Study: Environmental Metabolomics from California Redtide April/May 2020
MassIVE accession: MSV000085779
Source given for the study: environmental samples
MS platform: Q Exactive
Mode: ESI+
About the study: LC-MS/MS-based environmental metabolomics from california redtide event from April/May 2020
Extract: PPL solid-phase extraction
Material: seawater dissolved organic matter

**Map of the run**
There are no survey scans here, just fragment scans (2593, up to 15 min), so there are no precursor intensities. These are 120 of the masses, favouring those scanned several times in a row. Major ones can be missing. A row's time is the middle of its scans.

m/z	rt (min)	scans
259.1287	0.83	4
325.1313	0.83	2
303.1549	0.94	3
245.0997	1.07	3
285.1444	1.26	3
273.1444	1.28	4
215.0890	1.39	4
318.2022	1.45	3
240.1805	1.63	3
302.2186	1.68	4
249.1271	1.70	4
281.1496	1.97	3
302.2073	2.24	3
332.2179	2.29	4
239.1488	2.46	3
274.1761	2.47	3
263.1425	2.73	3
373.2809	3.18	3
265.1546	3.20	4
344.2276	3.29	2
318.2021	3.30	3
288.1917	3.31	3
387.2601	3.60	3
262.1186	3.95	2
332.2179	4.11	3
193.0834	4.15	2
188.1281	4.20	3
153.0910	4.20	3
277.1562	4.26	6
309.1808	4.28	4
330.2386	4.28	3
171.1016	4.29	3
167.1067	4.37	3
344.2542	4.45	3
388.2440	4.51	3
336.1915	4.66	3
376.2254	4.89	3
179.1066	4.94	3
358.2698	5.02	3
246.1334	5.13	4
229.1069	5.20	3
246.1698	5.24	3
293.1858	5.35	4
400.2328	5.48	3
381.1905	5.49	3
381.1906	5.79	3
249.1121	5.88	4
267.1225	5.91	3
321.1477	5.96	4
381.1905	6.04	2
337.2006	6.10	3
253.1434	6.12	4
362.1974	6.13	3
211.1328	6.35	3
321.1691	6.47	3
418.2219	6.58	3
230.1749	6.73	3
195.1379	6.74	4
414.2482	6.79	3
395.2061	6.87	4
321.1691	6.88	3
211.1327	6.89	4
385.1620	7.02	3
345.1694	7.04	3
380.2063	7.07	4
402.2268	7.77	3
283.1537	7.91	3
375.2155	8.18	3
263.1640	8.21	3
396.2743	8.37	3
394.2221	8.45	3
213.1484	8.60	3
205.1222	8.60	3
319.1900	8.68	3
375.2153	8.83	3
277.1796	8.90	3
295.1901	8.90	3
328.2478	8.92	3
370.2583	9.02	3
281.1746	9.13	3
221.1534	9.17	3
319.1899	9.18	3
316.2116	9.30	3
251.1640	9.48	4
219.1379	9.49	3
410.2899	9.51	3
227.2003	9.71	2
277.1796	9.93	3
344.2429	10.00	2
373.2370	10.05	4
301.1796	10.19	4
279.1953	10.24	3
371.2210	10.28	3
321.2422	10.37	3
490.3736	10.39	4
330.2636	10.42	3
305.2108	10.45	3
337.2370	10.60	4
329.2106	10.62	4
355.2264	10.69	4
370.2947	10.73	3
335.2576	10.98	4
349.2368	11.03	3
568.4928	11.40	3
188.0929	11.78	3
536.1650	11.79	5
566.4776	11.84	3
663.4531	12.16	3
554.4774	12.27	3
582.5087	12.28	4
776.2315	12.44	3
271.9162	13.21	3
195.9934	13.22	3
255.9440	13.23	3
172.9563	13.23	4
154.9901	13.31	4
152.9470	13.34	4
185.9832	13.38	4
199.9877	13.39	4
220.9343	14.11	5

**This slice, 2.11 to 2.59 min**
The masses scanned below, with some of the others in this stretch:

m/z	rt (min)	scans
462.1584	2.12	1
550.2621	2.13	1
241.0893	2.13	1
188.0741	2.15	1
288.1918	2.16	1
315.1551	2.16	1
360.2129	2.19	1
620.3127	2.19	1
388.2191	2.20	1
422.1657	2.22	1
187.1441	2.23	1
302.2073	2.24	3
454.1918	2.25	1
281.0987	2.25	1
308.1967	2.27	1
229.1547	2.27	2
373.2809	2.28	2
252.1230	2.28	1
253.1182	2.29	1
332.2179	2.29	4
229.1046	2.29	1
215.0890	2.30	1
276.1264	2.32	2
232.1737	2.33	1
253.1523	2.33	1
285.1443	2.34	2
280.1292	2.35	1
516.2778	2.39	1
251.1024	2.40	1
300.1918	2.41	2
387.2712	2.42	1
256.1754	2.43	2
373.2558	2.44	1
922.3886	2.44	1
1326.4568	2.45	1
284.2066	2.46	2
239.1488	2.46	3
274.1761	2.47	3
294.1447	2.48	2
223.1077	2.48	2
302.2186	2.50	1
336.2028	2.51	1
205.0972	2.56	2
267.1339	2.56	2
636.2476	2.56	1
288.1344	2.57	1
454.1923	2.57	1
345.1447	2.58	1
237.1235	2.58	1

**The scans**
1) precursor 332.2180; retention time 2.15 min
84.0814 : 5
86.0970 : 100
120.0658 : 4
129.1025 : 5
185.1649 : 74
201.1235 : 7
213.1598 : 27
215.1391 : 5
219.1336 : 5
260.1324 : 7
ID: Tentatively Leu-Val-Thr, CC(C)CC(N)C(=O)NC(C(=O)NC(C(=O)O)C(C)O)C(C)C or a related isomer (C15H29N3O5, [M+H]+). Class: Polypeptides.
Fragment ions:
84.0814 C5H10N+
86.0970 C5H12N+
120.0658 C4H10NO3+
129.1025 C6H13N2O+
185.1649 C10H21N2O+
201.1235 C9H17N2O3+
213.1598 C11H21N2O2+
215.1391 C10H19N2O3+
219.1336 C9H19N2O4+
Candidates for C15H29N3O5 [M+H]+, with the chance of each:
Leu-Val-Thr, CC(C)CC(N)C(=O)NC(C(=O)NC(C(=O)O)C(C)O)C(C)C 0.09
Val-Leu-Thr, CC(C)CC(NC(=O)C(N)C(C)C)C(=O)NC(C(=O)O)C(C)O 0.05
Ile-Val-Thr, CCC(C)C(N)C(=O)NC(C(=O)NC(C(=O)O)C(C)O)C(C)C 0.04
none of these 0.82

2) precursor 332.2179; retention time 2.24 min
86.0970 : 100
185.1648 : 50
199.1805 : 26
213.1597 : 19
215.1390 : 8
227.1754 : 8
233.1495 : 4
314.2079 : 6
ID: Ion C15H30N3O5+, likely [M+H]+ of C15H29N3O5; structure open. Class: Polypeptides.
Fragment ions:
86.0970 C5H12N+
185.1648 C10H21N2O+
199.1805 C11H23N2O+
213.1597 C11H21N2O2+
215.1390 C10H19N2O3+
227.1754 C12H23N2O2+
233.1495 C10H21N2O4+ (C5H9NO lost)
314.2079 C15H28N3O4+ (H2O lost)
Candidates for C15H29N3O5 [M+H]+, with the chance of each:
Ile-Ile-Ser, CCC(C)C(N)C(=O)NC(C(=O)NC(CO)C(=O)O)C(C)CC 0.09
Ile-Leu-Ser, CCC(C)C(N)C(=O)NC(CC(C)C)C(=O)NC(CO)C(=O)O 0.08
Leu-Ile-Ser, CCC(C)C(NC(=O)C(N)CC(C)C)C(=O)NC(CO)C(=O)O 0.07
Leu-Leu-Ser, CC(C)CC(N)C(=O)NC(CC(C)C)C(=O)NC(CO)C(=O)O 0.05
none of these 0.71

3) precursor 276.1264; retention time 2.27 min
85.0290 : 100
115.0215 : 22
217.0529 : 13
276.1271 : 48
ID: Ion formula probably C12H22NO4S+.
Fragment ions:
85.0290 C4H5O2+
115.0215 C5H7OS+
217.0529 C9H13O4S+ (C3H9N lost)
276.1271 C12H22NO4S+ (precursor)

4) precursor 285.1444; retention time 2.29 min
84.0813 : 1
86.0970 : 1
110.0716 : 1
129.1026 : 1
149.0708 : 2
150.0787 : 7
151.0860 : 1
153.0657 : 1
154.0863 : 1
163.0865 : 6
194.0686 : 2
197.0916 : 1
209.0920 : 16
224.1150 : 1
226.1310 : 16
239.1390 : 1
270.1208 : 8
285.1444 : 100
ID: [M+H]+ of C13H20N2O5, probably Palythene, CC=CNC1=C(OC)C(=NCC(=O)O)CC(O)(CO)C1. Class: Carboxylic acids and derivatives.
Fragment ions:
84.0813 C5H10N+
86.0970 C5H12N+
129.1026 C6H13N2O+
149.0708 C8H9N2O+
150.0787 C8H10N2O+•
151.0860 C8H11N2O+
153.0657 C7H9N2O2+
154.0863 C8H12NO2+
163.0865 C9H11N2O+
194.0686 C9H10N2O3+•
197.0916 C9H13N2O3+ (C4H8O2 lost)
209.0920 C10H13N2O3+ (C3H8O2 lost)
226.1310 C11H18N2O3+•
239.1390 C12H19N2O3+ (CH2O2 lost)
270.1208 C12H18N2O5+•
285.1444 C13H21N2O5+ (precursor)
Candidates for C13H20N2O5 [M+H]+, with the chance of each:
Palythene, CC=CNC1=C(OC)C(=NCC(=O)O)CC(O)(CO)C1 0.73
none of these 0.27

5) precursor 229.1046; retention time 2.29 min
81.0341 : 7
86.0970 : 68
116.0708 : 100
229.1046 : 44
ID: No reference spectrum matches. No formula scored well. Small ions: 86.0970 C5H12N+. Commonly read as 86.0970 (leucine or isoleucine immonium), though other structures fit.

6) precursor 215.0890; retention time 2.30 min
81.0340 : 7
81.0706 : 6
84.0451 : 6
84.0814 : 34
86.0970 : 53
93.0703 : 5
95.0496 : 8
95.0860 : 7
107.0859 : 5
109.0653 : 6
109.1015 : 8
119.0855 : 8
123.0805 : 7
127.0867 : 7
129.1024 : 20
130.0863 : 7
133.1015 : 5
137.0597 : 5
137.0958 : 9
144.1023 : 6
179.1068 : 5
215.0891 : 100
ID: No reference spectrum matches. No formula scored well. Small ions: 84.0814 C5H10N+. Commonly read as 84.0814 (lysine or pipecolate immonium), though other structures fit.

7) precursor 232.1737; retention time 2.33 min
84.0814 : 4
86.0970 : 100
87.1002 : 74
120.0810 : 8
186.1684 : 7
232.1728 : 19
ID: Tentatively H-Ile-Val-OH, CCC(C)C(N)C(=O)NC(C(=O)O)C(C)C or a related isomer (C11H22N2O3, [M+H]+). Class: Carboxylic acids and derivatives. The selected precursor is its M+1 isotope peak.

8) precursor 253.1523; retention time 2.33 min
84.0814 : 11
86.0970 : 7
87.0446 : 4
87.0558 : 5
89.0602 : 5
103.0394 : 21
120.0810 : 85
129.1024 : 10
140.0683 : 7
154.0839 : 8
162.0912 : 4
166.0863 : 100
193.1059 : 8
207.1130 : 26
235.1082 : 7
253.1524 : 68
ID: Ion C11H22N2NaO3+, likely [M+Na]+ of C11H22N2O3; structure open. Class: Carboxylic acids and derivatives.
Fragment ions:
84.0814 C5H10N+
86.0970 C5H12N+
87.0446 C4H7O2+
87.0558 C3H7N2O+
103.0394 C4H7O3+
120.0810 C8H10N+
129.1024 C6H13N2O+
140.0683 C5H11NNaO2+
154.0839 C6H13NNaO2+ (C5H9NO lost)
162.0912 C10H12NO+
166.0863 C9H12NO2+
253.1524 C11H22N2NaO3+ (precursor)

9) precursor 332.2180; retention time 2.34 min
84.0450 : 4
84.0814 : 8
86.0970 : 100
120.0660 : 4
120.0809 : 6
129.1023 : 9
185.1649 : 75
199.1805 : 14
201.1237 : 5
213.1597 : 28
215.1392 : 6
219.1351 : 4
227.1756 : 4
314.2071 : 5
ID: Tentatively Leu-Val-Thr, CC(C)CC(N)C(=O)NC(C(=O)NC(C(=O)O)C(C)O)C(C)C or a related isomer (C15H29N3O5, [M+H]+). Class: Polypeptides.
Fragment ions:
84.0450 C4H6NO+
84.0814 C5H10N+
86.0970 C5H12N+
120.0660 C4H10NO3+
120.0809 C8H10N+
129.1023 C6H13N2O+
185.1649 C10H21N2O+
199.1805 C11H23N2O+
201.1237 C9H17N2O3+
213.1597 C11H21N2O2+
215.1392 C10H19N2O3+
219.1351 C9H19N2O4+
227.1756 C12H23N2O2+
314.2071 C15H28N3O4+ (H2O lost)
Candidates for C15H29N3O5 [M+H]+, with the chance of each:
Leu-Val-Thr, CC(C)CC(N)C(=O)NC(C(=O)NC(C(=O)O)C(C)O)C(C)C 0.09
Val-Leu-Thr, CC(C)CC(NC(=O)C(N)C(C)C)C(=O)NC(C(=O)O)C(C)O 0.05
Ile-Val-Thr, CCC(C)C(N)C(=O)NC(C(=O)NC(C(=O)O)C(C)O)C(C)C 0.04
none of these 0.82

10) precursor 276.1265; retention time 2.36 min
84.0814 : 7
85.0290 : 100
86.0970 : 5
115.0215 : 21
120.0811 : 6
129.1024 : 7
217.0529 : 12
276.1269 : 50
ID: Ion formula probably C12H22NO4S+.
Fragment ions:
84.0814 C5H10N+
85.0290 C4H5O2+
86.0970 C5H12N+
115.0215 C5H7OS+
120.0811 C8H10N+
217.0529 C9H13O4S+ (C3H9N lost)
276.1269 C12H22NO4S+ (precursor)

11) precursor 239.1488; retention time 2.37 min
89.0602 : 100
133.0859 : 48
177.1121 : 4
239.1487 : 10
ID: Ion formula C10H23O6+; adduct and structure open. Class: Organooxygen compounds. May be an in-source fragment.
Fragment ions:
89.0602 C4H9O2+
177.1121 C8H17O4+ (C2H6O2 lost)
239.1487 C10H23O6+ (precursor)

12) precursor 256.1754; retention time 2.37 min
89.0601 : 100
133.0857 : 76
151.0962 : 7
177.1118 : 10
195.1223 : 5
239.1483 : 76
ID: Best structure, with high confidence: pentaethylene glycol, OCCOCCOCCOCCOCCO (C10H22O6, [M+NH4]+). Class: Organooxygen compounds.
Fragment ions:
89.0601 C4H9O2+
151.0962 C6H15O4+
177.1118 C8H17O4+
195.1223 C8H19O5+ (C2H7NO lost)
239.1483 C10H23O6+ (NH3 lost)
Candidates for C10H22O6 [M+NH4]+, with the chance of each:
pentaethylene glycol, OCCOCCOCCOCCOCCO 0.91
none of these 0.09

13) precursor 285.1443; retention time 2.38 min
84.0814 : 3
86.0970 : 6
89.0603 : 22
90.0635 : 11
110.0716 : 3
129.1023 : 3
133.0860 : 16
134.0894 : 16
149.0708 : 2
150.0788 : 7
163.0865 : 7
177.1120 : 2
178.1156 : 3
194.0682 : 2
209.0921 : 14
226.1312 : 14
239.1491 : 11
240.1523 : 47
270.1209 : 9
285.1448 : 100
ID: Ion C13H21N2O5+, likely [M+H]+ of C13H20N2O5; structure open. Class: Carboxylic acids and derivatives.
Fragment ions:
84.0814 C5H10N+
86.0970 C5H12N+
89.0603 C4H9O2+
129.1023 C6H13N2O+
149.0708 C8H9N2O+
150.0788 C8H10N2O+•
163.0865 C9H11N2O+
177.1120 C8H17O4+
209.0921 C10H13N2O3+ (C3H8O2 lost)
226.1312 C11H18N2O3+•
270.1209 C12H18N2O5+•
285.1448 C13H21N2O5+ (precursor)
Candidates for C13H20N2O5 [M+H]+, with the chance of each:
Palythene, CC=CNC1=C(OC)C(=NCC(=O)O)CC(O)(CO)C1 0.19
none of these 0.81

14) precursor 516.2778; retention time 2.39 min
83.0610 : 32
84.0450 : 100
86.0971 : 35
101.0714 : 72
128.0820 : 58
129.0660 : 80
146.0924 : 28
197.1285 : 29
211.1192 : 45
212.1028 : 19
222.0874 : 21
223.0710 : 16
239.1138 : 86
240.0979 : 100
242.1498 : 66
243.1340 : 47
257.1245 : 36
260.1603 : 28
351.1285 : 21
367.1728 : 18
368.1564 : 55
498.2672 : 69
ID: Ion C21H38N7O8+, likely [M+H]+ of C21H37N7O8; structure open. Class: Polypeptides.
Fragment ions:
83.0610 C4H7N2+
84.0450 C4H6NO+
86.0971 C5H12N+
101.0714 C4H9N2O+
128.0820 C5H10N3O+
129.0660 C5H9N2O2+
146.0924 C5H12N3O2+
197.1285 C10H17N2O2+
211.1192 C9H15N4O2+
212.1028 C9H14N3O3+
222.0874 C10H12N3O3+
223.0710 C10H11N2O4+
239.1138 C10H15N4O3+
240.0979 C10H14N3O4+
242.1498 C11H20N3O3+
243.1340 C11H19N2O4+
257.1245 C10H17N4O4+
260.1603 C11H22N3O4+
367.1728 C15H23N6O5+
368.1564 C15H22N5O6+
498.2672 C21H36N7O7+ (H2O lost)
Candidates for C21H37N7O8 [M+H]+, with the chance of each:
CC(C)CC(NC(=O)C(CCC(N)=O)NC(=O)C(CCC(N)=O)NC(=O)C(N)CCC(N)=O)C(=O)O (in silico) 0.07
CCC(C)C(NC(=O)C(CCC(N)=O)NC(=O)C(CCC(N)=O)NC(=O)C(N)CCC(N)=O)C(=O)O (in silico) 0.05
none of these 0.88

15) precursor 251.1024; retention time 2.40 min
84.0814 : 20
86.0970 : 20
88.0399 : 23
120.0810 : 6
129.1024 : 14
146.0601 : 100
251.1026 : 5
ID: Ion formula probably C12H15N2O4+.
Fragment ions:
84.0814 C5H10N+
88.0399 C3H6NO2+
120.0810 C8H10N+
146.0601 C9H8NO+
251.1026 C12H15N2O4+ (precursor)

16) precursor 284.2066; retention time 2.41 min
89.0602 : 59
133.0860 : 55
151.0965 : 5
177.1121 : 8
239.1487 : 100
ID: [M+NH4]+ of C12H26O6; best candidate, uncertain: 3,6,9,12,15-Pentaoxaheptadecan-1-ol, CCOCCOCCOCCOCCOCCO. Class: Organooxygen compounds.
Fragment ions:
89.0602 C4H9O2+
151.0965 C6H15O4+
239.1487 C10H23O6+ (C2H7N lost)
Candidates for C12H26O6 [M+NH4]+, with the chance of each:
3,6,9,12,15-Pentaoxaheptadecan-1-ol, CCOCCOCCOCCOCCOCCO 0.55
none of these 0.45

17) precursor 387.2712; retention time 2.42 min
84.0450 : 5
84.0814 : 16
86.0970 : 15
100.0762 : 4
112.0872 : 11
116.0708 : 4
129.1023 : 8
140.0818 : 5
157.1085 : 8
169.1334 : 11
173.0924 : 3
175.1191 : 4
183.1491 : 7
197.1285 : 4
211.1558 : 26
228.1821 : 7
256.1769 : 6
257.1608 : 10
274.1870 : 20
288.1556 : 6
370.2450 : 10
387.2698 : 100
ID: Tentatively isoleucylvalylarginine, CCC(C)C(N)C(=O)NC(C(=O)NC(CCCN=C(N)N)C(=O)O)C(C)C or a related isomer (C17H34N6O4, [M+H]+). Class: Polypeptides.
Fragment ions:
84.0450 C4H6NO+
84.0814 C5H10N+
86.0970 C5H12N+
100.0762 C5H10NO+
112.0872 C5H10N3+
116.0708 C5H10NO2+
129.1023 C6H13N2O+
140.0818 C6H10N3O+
157.1085 C6H13N4O+
169.1334 C9H17N2O+
173.0924 C7H13N2O3+
175.1191 C6H15N4O2+
183.1491 C10H19N2O+
197.1285 C10H17N2O2+
211.1558 C10H19N4O+
228.1821 C10H22N5O+
256.1769 C11H22N5O2+
257.1608 C11H21N4O3+
274.1870 C11H24N5O3+
370.2450 C17H32N5O4+ (NH3 lost)
387.2698 C17H35N6O4+ (precursor)

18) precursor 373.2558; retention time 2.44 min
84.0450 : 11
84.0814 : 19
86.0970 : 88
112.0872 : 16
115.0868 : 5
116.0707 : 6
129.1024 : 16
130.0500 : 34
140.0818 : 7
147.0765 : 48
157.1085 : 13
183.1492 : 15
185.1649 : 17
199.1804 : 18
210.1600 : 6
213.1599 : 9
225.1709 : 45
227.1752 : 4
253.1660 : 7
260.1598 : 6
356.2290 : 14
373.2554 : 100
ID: Formula only (level 4): C16H32N6O4, [M+H]+.
Fragment ions:
84.0450 C4H6NO+
84.0814 C5H10N+
86.0970 C5H12N+
112.0872 C5H10N3+
115.0868 C5H11N2O+
116.0707 C5H10NO2+
129.1024 C6H13N2O+
130.0500 C5H8NO3+
140.0818 C6H10N3O+
147.0765 C5H11N2O3+
157.1085 C6H13N4O+
183.1492 C10H19N2O+
185.1649 C10H21N2O+
199.1804 C11H23N2O+
210.1600 C11H20N3O+
213.1599 C11H21N2O2+
225.1709 C11H21N4O+
253.1660 C12H21N4O2+
260.1598 C11H22N3O4+
356.2290 C16H30N5O4+ (NH3 lost)
373.2554 C16H33N6O4+ (precursor)

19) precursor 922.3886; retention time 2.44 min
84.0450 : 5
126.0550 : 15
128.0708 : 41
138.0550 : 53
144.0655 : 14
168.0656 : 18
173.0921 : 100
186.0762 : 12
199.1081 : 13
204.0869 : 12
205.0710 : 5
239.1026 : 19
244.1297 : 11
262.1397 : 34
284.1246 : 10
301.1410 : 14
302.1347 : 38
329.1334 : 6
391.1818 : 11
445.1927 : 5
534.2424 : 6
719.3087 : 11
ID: C37H59N7O20, [M+H]+: (NAG)(anNAM)-AemA or an isomer (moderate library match). CC(=O)NC1C(OC2C3COC(O3)C(NC(C)=O)C2OC(C)C(=O)NC(C)C(=O)NC(CCC(=O)NC(CCCC(N)C(=O)O)C(=O)NC(C)C(=O)O)C(=O)O)OC(CO)C(O)C1O. Belongs to Organic acids and derivatives > Carboxylic acids and derivatives.
Fragment ions:
126.0550 C6H8NO2+
128.0708 C6H10NO2+
138.0550 C7H8NO2+
144.0655 C6H10NO3+
168.0656 C8H10NO3+
173.0921 C7H13N2O3+
186.0762 C8H12NO4+
199.1081 C9H15N2O3+
204.0869 C8H14NO5+
239.1026 C11H15N2O4+
262.1397 C10H20N3O5+
301.1410 C14H17N6O2+
302.1347 C12H20N3O6+

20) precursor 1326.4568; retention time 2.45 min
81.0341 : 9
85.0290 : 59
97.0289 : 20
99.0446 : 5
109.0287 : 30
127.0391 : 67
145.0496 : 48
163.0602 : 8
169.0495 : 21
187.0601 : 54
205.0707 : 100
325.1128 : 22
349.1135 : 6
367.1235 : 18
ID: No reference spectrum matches. No formula scored well. Small ions: 163.0602 C6H11O5+, 127.0391 C6H7O3+, 109.0287 C6H5O2+, 97.0289 C5H5O2+, 85.0290 C4H5O2+, 81.0341 C5H5O+.

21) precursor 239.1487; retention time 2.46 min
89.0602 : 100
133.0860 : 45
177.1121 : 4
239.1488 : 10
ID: Appears at about the same time as scan 12, and the two masses fit one molecule, C10H22O6, as [M+NH4]+ there and [M+H]+ here. The ion is then C10H23O6+.
Fragment ions:
89.0602 C4H9O2+
177.1121 C8H17O4+ (C2H6O2 lost)
239.1488 C10H23O6+ (precursor)

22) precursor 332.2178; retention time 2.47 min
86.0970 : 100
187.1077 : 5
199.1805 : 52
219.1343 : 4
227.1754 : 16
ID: Ion C15H30N3O5+, likely [M+H]+ of C15H29N3O5; structure open. Class: Polypeptides.
Fragment ions:
86.0970 C5H12N+
187.1077 C8H15N2O3+
199.1805 C11H23N2O+
219.1343 C9H19N2O4+
227.1754 C12H23N2O2+
Candidates for C15H29N3O5 [M+H]+, with the chance of each:
Ile-Ile-Ser, CCC(C)C(N)C(=O)NC(C(=O)NC(CO)C(=O)O)C(C)CC 0.09
Ile-Leu-Ser, CCC(C)C(N)C(=O)NC(CC(C)C)C(=O)NC(CO)C(=O)O 0.08
Leu-Ile-Ser, CCC(C)C(NC(=O)C(N)CC(C)C)C(=O)NC(CO)C(=O)O 0.07
Leu-Leu-Ser, CC(C)CC(N)C(=O)NC(CC(C)C)C(=O)NC(CO)C(=O)O 0.05
none of these 0.71

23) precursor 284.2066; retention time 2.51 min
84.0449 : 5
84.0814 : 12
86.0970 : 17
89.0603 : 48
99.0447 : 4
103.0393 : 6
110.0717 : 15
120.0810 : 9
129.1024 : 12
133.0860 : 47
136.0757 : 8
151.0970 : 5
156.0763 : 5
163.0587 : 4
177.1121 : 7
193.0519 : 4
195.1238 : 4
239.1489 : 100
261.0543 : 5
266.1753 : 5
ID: Ion C12H30NO6+, likely [M+NH4]+ of C12H26O6; structure open. Class: Organooxygen compounds.
Fragment ions:
89.0603 C4H9O2+
99.0447 C5H7O2+
103.0393 C4H7O3+
151.0970 C6H15O4+
195.1238 C8H19O5+ (C4H11NO lost)
239.1489 C10H23O6+ (C2H7N lost)

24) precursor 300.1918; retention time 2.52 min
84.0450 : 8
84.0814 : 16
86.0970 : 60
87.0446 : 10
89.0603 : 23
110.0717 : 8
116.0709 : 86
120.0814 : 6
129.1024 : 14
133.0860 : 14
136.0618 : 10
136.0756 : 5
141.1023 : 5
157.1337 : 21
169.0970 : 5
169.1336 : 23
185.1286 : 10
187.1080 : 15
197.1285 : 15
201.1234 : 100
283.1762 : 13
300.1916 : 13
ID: Ion C14H26N3O4+, likely [M+H]+ of C14H25N3O4; structure open.
Fragment ions:
84.0450 C4H6NO+
84.0814 C5H10N+
86.0970 C5H12N+
87.0446 C4H7O2+
110.0717 C5H8N3+
116.0709 C5H10NO2+
120.0814 C8H10N+
129.1024 C6H13N2O+
136.0756 C8H10NO+
141.1023 C7H13N2O+
157.1337 C8H17N2O+
169.0970 C8H13N2O2+
169.1336 C9H17N2O+
185.1286 C9H17N2O2+
187.1080 C8H15N2O3+
197.1285 C10H17N2O2+
201.1234 C9H17N2O3+ (C5H9NO lost)
300.1916 C14H26N3O4+ (precursor)

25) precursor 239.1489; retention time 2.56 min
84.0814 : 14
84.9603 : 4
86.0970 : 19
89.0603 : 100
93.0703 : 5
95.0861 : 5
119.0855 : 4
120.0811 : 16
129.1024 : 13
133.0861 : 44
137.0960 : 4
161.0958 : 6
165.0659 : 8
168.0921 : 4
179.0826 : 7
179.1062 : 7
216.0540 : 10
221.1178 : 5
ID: Comes out with scan 12, and the two masses fit one molecule, C10H22O6, as [M+NH4]+ there and [M+H]+ here. Going by this scan only: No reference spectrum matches. No formula scored well. Small ions: 129.1024 C6H13N2O+, 120.0811 C8H10N+, 89.0603 C4H9O2+, 86.0970 C5H12N+, 84.0814 C5H10N+. Commonly read as 120.0811 (phenylalanine immonium), 89.0603 (polyethylene glycol unit), 86.0970 (leucine or isoleucine immonium), though other structures fit.

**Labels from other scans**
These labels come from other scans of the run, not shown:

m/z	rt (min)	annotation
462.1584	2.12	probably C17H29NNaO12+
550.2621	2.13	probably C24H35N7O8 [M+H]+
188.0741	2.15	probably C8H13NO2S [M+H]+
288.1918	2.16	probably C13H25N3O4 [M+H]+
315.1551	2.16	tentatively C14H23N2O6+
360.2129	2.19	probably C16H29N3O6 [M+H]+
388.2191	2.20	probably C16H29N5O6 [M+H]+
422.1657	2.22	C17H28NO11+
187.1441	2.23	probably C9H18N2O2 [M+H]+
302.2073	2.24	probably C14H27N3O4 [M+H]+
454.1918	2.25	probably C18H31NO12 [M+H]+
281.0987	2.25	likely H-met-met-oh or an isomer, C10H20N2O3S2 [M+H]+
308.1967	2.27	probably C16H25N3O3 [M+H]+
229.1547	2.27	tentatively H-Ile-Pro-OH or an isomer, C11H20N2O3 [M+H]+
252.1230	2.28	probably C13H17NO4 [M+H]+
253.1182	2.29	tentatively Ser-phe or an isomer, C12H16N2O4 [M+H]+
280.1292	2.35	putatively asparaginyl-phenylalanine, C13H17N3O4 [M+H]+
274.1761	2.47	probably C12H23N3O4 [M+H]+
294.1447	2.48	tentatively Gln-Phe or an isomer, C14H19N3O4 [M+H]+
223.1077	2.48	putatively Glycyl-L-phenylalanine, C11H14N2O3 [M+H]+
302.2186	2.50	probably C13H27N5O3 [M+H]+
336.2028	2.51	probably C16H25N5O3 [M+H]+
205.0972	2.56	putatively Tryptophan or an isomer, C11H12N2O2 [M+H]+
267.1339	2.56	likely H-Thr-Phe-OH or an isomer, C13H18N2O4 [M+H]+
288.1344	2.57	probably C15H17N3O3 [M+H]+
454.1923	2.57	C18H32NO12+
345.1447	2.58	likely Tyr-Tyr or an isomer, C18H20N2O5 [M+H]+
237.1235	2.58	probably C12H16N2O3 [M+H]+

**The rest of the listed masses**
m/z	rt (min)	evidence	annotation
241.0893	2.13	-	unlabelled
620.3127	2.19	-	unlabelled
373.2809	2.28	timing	probably [2M+H]+ of the molecule that gives 187.1441 (C9H18N2O2)
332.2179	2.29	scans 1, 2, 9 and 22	tentatively Leu-Val-Thr or an isomer, C15H29N3O5 [M+H]+
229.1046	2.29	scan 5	unlabelled
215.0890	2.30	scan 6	unlabelled
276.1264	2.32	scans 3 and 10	tentatively C12H22NO4S+
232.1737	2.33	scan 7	perhaps an isotope peak of C11H23N2O3+
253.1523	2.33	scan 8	probably C11H22N2O3 [M+Na]+
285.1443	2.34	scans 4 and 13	likely Palythene, C13H20N2O5 [M+H]+
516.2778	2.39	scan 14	probably C21H37N7O8 [M+H]+
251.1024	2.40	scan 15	tentatively C12H15N2O4+
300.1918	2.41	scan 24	probably C14H25N3O4 [M+H]+
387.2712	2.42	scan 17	tentatively isoleucylvalylarginine or an isomer, C17H34N6O4 [M+H]+
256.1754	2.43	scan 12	pentaethylene glycol, C10H22O6 [M+NH4]+, usually a lab contaminant
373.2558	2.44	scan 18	probably C16H32N6O4 [M+H]+
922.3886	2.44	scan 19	tentatively (NAG)(anNAM)-AemA or an isomer, C37H59N7O20 [M+H]+
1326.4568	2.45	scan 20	unlabelled
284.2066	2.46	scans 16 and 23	tentatively 3,6,9,12,15-Pentaoxaheptadecan-1-ol, C12H26O6 [M+NH4]+, usually a lab contaminant
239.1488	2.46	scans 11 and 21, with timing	probably [M+H]+ of the molecule that gives 256.1754 (pentaethylene glycol), usually a lab contaminant
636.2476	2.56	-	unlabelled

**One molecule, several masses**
- At 2.23 min, 2 masses probably come from one molecule, C9H18N2O2: 187.1441 [M+H]+ and 373.2809 [2M+H]+.
- At 2.43 min, 2 masses probably come from one molecule, pentaethylene glycol (C10H22O6), usually a lab contaminant: 256.1754 [M+NH4]+ and 239.1488 [M+H]+.